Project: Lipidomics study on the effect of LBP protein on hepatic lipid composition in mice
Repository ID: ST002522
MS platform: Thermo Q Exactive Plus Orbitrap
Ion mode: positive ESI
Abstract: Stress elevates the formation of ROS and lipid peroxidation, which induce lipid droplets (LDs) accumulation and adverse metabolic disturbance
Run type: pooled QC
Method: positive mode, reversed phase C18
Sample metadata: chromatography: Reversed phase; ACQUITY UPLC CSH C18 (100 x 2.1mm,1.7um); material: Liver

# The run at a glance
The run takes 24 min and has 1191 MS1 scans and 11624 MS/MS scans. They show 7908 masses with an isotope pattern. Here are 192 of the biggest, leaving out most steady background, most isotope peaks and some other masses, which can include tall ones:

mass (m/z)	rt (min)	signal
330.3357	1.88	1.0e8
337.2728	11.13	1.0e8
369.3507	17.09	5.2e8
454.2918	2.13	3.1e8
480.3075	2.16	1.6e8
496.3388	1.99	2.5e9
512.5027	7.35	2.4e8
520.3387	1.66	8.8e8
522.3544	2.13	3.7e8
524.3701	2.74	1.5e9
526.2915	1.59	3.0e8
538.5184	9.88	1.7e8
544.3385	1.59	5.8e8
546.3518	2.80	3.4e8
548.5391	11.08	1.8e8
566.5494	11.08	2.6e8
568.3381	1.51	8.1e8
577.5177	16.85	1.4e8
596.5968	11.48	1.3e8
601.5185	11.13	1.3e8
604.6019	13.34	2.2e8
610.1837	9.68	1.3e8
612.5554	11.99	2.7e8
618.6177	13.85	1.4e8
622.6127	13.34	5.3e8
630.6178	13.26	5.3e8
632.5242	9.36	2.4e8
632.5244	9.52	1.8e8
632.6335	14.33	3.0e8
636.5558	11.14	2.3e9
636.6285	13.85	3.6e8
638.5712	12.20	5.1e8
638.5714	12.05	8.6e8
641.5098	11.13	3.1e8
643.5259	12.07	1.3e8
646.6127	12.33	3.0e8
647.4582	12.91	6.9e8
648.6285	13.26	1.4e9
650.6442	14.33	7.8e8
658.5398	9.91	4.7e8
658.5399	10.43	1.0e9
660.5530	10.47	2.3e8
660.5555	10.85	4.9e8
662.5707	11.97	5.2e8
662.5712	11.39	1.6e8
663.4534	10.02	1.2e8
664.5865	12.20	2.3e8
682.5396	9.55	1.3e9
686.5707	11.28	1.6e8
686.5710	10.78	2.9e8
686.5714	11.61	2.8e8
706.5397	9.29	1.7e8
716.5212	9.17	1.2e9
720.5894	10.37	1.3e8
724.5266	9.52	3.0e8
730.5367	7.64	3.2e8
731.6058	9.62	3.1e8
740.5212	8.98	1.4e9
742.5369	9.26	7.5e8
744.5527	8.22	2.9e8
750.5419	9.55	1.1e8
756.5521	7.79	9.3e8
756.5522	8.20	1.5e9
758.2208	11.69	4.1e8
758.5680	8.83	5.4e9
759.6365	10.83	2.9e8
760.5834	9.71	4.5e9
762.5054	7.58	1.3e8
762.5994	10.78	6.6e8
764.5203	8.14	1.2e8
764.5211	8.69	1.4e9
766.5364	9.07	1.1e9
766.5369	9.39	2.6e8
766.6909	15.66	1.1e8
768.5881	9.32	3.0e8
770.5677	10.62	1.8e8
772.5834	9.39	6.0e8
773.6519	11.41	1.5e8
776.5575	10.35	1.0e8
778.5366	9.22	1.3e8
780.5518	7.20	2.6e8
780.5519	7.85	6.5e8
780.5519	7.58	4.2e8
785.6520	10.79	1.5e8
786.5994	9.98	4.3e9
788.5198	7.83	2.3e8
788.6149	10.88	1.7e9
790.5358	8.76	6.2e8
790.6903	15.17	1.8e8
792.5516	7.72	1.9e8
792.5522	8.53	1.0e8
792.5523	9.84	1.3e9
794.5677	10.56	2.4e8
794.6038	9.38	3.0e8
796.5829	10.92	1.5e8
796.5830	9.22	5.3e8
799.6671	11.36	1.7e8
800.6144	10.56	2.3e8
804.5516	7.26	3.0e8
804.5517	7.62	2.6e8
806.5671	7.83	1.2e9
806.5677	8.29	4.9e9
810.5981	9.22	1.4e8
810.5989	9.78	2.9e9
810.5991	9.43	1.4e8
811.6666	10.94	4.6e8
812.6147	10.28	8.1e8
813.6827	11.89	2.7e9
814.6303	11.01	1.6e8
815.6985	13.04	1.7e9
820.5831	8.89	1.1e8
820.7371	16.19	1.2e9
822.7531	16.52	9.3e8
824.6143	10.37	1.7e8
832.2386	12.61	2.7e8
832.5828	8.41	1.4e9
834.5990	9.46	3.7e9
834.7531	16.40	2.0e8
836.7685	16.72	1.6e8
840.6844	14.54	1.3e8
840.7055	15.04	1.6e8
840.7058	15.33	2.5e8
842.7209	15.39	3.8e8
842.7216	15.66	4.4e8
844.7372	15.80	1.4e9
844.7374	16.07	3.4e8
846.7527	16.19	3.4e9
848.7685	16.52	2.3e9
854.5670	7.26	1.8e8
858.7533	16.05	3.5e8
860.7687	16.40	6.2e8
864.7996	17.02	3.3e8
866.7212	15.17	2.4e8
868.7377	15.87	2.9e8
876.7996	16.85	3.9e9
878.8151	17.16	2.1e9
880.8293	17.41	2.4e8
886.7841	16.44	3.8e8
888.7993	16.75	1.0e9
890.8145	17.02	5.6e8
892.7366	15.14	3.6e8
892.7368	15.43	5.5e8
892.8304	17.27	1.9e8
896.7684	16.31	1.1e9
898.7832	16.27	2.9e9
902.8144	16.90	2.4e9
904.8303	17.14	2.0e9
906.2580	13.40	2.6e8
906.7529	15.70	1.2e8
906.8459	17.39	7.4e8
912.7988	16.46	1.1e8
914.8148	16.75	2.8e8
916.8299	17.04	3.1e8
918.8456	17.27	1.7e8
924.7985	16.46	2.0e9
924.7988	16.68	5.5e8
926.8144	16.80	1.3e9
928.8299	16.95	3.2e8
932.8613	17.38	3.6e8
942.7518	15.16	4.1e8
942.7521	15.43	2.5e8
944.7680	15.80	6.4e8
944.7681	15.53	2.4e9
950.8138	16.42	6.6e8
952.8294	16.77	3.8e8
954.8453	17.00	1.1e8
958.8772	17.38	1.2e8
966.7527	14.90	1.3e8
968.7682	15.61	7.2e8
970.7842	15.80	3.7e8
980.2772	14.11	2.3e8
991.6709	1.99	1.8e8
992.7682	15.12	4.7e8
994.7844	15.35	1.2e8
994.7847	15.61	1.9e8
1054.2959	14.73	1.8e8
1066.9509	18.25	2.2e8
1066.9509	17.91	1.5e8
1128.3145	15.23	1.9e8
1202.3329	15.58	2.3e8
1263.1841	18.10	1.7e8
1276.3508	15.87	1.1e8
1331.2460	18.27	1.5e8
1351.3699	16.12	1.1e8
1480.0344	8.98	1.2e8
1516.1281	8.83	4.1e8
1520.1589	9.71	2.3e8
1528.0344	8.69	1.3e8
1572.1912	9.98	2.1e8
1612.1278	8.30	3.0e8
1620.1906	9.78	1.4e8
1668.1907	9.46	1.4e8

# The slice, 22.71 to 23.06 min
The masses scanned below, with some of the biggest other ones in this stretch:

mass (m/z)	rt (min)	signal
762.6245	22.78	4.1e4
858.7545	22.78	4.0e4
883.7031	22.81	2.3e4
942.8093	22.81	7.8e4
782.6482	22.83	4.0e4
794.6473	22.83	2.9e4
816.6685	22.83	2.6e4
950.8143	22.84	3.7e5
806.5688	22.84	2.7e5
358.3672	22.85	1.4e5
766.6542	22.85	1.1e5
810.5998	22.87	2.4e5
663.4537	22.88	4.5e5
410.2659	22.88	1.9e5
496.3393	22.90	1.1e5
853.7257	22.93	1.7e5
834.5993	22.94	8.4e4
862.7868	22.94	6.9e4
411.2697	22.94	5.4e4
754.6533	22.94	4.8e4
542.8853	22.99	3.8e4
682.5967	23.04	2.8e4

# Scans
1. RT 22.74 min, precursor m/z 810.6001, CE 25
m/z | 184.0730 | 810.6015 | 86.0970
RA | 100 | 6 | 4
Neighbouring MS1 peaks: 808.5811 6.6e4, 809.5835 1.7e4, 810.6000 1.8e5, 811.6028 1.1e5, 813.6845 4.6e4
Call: Level 3: PC 38:4 | C46H84NO8P | [M+H]+.
Fragment ions:
  m/z 184.0730 C5H15NO4P+
  m/z 810.6015 precursor

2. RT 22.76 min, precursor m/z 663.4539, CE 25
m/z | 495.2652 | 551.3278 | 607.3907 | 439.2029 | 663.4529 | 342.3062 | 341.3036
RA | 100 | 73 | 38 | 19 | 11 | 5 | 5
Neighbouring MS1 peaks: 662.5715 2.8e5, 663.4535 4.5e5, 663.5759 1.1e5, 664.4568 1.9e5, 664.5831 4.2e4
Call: Tris(2,4-di-tert-butylphenyl)phosphate, C42H63O4P, [M+H]+, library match (level 2). SMILES CC(C)(C)c1ccc(OP(=O)(Oc2ccc(C(C)(C)C)cc2C(C)(C)C)Oc2ccc(C(C)(C)C)cc2C(C)(C)C)c(C(C)(C)C)c1.
Fragment ions:
  m/z 439.2029 C26H32O4P+
  m/z 495.2652 C30H40O4P+
  m/z 551.3278 C34H48O4P+
  m/z 607.3907 C38H56O4P+ loss of C4H8
  m/z 663.4529 precursor

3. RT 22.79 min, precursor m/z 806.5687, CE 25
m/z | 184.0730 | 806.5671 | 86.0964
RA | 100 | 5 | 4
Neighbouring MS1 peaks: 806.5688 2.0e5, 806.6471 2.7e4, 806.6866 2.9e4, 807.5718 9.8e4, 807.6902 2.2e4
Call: Level 3: PC 38:6 | C46H80NO8P | [M+H]+.
Fragment ions:
  m/z 86.0964 C5H12N+
  m/z 184.0730 C5H15NO4P+
  m/z 806.5671 precursor

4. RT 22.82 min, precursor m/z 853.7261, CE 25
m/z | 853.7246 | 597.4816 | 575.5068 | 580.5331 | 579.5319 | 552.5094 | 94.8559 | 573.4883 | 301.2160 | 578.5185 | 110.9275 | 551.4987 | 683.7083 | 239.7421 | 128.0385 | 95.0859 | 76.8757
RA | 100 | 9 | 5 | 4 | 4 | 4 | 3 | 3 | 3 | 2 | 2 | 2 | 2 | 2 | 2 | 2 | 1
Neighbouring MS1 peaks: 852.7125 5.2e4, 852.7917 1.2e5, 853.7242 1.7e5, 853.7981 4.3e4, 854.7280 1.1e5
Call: Ion formula probably C53H98NaO6+. A better scan would help confirm this.

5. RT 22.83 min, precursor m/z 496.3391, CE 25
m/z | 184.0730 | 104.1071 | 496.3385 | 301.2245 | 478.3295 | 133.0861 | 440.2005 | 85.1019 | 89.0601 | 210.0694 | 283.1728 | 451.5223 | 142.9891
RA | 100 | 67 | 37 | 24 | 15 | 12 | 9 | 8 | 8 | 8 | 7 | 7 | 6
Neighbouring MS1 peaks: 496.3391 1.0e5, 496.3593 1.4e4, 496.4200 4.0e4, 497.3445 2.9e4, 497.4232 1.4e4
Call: LPC 16:0, C24H50NO7P, [M+H]+; lysophosphatidylcholine by its class-specific fragments.
Fragment ions:
  m/z 85.1019 C6H13+
  m/z 104.1071 C5H14NO+
  m/z 142.9891 C5H4O3P+
  m/z 184.0730 C5H15NO4P+
  m/z 478.3295 C24H49NO6P+ loss of H2O
  m/z 496.3385 precursor

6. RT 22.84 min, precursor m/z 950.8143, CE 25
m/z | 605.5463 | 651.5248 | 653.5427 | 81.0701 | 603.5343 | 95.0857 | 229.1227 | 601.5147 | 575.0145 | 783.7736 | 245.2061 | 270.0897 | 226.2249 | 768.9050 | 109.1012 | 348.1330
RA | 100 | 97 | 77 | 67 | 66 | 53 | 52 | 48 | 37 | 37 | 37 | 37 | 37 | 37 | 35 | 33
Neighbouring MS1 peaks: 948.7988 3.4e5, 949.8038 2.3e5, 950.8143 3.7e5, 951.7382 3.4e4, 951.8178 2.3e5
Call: Ion formula probably C61H108NO6+. (p = 0.73).
Fragment ions:
  m/z 81.0701 C6H9+
  m/z 95.0857 C7H11+
  m/z 109.1012 C8H13+
  m/z 229.1227 C15H17O2+
  m/z 270.0897 C16H14O4+•
  m/z 603.5343 C39H71O4+
  m/z 651.5248 C42H69NO4+•
  m/z 783.7736 C57H99+

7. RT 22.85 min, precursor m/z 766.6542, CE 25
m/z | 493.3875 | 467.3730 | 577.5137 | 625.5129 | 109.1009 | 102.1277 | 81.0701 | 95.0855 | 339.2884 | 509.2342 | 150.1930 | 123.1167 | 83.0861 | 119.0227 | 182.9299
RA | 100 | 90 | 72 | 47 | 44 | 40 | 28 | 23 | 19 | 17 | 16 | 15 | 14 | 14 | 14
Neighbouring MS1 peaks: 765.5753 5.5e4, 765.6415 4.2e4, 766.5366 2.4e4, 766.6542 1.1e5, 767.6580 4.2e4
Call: Ion formula C46H88NO7+; adduct and structure open.

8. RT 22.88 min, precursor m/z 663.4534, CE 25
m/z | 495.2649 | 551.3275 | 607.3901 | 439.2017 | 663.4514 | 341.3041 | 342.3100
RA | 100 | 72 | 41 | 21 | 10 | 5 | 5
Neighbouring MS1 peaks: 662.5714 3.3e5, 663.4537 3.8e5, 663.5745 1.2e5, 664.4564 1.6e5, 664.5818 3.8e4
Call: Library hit: Tris(2,4-di-tert-butylphenyl)phosphate; C42H63O4P; [M+H]+; c1cc(C(C)(C)C)cc(C(C)(C)C)c1OP(=O)(Oc1ccc(C(C)(C)C)cc1C(C)(C)C)Oc1ccc(C(C)(C)C)cc1C(C)(C)C.
Fragment ions:
  m/z 495.2649 C30H40O4P+
  m/z 551.3275 C34H48O4P+
  m/z 607.3901 C38H56O4P+ loss of C4H8
  m/z 663.4514 precursor

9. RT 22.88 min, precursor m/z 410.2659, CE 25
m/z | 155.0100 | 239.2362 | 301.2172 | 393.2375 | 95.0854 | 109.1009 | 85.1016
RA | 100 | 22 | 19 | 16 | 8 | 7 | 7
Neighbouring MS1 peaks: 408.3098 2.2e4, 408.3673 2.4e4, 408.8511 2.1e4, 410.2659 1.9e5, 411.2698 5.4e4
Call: Tentatively CPA(16:0/0:0), CCCCCCCCCCCCCCCC(=O)OCC1COP(=O)(O)O1 or a related isomer (C19H37O6P, [M+NH4]+). A better scan would help confirm this. (p = 0.62).
Fragment ions:
  m/z 85.1016 C6H13+
  m/z 95.0854 C7H11+
  m/z 109.1009 C8H13+
  m/z 155.0100 C3H8O5P+

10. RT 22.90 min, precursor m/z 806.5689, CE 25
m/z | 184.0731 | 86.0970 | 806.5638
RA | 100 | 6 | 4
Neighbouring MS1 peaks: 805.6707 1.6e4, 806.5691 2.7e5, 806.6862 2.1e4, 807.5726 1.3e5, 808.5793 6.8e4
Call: [M+H]+ of PC 38:6, C46H80NO8P. (p = 0.97).
Fragment ions:
  m/z 86.0970 C5H12N+
  m/z 184.0731 C5H15NO4P+
  m/z 806.5638 precursor

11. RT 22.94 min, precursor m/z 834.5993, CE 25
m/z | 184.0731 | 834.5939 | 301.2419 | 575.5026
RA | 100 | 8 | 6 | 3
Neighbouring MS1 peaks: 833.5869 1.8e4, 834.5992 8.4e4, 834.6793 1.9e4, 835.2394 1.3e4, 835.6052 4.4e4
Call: Lipid: PC 40:6 (C48H84NO8P, [M+H]+).
Fragment ions:
  m/z 184.0731 C5H15NO4P+
  m/z 834.5939 precursor

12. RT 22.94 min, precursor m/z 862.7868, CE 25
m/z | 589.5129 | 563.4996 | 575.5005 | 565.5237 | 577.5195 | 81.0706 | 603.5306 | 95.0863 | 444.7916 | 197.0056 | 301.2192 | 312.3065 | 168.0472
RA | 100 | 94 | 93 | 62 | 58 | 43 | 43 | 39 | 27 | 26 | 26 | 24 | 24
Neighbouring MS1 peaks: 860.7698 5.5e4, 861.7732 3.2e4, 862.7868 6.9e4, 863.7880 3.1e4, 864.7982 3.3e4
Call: [M+NH4]+ of TG 51:2, C54H100O6 (rule-based lipid annotation). Sum composition; the individual chains are not resolved.
Fragment ions:
  m/z 81.0706 C6H9+
  m/z 95.0863 C7H11+
  m/z 577.5195 C37H69O4+

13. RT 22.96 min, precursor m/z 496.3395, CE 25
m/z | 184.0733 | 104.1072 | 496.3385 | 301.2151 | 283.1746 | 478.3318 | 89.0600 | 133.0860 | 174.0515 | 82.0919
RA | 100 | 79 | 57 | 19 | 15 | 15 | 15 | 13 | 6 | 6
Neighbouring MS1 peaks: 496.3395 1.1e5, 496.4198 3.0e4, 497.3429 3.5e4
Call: Lipid: LPC 16:0 (C24H50NO7P, [M+H]+). The spectrum gives chain length, not branching or attachment site.
Fragment ions:
  m/z 104.1072 C5H14NO+
  m/z 184.0733 C5H15NO4P+
  m/z 478.3318 C24H49NO6P+ loss of H2O
  m/z 496.3385 precursor

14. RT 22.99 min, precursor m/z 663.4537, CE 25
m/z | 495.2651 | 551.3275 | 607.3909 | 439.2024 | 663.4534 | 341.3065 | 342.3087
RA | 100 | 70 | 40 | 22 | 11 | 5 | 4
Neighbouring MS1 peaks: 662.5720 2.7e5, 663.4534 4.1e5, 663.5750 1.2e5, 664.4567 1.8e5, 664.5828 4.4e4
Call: Neutral formula C42H63O4P ([M+H]+); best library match Tris(2,4-di-tert-butylphenyl)phosphate, SMILES CC(C)(C)c1ccc(OP(=O)(Oc2ccc(C(C)(C)C)cc2C(C)(C)C)Oc2ccc(C(C)(C)C)cc2C(C)(C)C)c(C(C)(C)C)c1.
Fragment ions:
  m/z 439.2024 C26H32O4P+
  m/z 495.2651 C30H40O4P+
  m/z 551.3275 C34H48O4P+
  m/z 607.3909 C38H56O4P+ loss of C4H8
  m/z 663.4534 precursor

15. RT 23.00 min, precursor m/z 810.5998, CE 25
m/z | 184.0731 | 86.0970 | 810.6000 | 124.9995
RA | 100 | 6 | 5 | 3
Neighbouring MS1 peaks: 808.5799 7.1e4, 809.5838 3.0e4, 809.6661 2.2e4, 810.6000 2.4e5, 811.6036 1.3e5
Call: Lipid: PC 38:4 (C46H84NO8P, [M+H]+). Only the total of carbons and double bonds is known.
Fragment ions:
  m/z 86.0970 C5H12N+
  m/z 184.0731 C5H15NO4P+
  m/z 810.6000 precursor

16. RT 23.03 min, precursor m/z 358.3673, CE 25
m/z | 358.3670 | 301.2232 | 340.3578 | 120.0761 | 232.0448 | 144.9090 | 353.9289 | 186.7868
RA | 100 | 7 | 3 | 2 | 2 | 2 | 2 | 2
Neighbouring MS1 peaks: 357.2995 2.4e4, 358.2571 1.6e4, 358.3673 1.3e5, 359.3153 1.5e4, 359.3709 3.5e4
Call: Ion formula probably C22H48NO2+.

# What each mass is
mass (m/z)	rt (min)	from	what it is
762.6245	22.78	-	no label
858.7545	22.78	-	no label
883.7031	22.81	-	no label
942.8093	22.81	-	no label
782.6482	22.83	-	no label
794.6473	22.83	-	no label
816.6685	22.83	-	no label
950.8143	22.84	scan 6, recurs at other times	tentatively C61H108NO6+ (perhaps background, or a peak's tail)
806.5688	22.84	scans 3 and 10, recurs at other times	PC 38:6, C46H80NO8P [M+H]+ (perhaps background, or a peak's tail)
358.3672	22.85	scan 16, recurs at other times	tentatively C22H48NO2+ (perhaps background, or a peak's tail)
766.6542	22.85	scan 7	probably C46H88NO7+
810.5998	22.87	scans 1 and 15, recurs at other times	PC 38:4, C46H84NO8P [M+H]+ (perhaps background, or a peak's tail)
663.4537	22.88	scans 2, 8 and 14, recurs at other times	putatively Tris(2,4-di-tert-butylphenyl)phosphate, C42H63O4P [M+H]+, usually a lab contaminant (perhaps background, or a peak's tail)
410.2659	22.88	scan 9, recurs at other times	tentatively CPA(16:0/0:0) or an isomer, C19H37O6P [M+NH4]+ (perhaps background, or a peak's tail)
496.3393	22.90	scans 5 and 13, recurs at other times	LPC 16:0, C24H50NO7P [M+H]+ (perhaps background, or a peak's tail)
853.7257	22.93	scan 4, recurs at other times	tentatively C53H98NaO6+ (perhaps background, or a peak's tail)
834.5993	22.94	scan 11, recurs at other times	PC 40:6, C48H84NO8P [M+H]+ (perhaps background, or a peak's tail)
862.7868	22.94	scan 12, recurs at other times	TG 51:2, C54H100O6 [M+NH4]+ (perhaps background, or a peak's tail)
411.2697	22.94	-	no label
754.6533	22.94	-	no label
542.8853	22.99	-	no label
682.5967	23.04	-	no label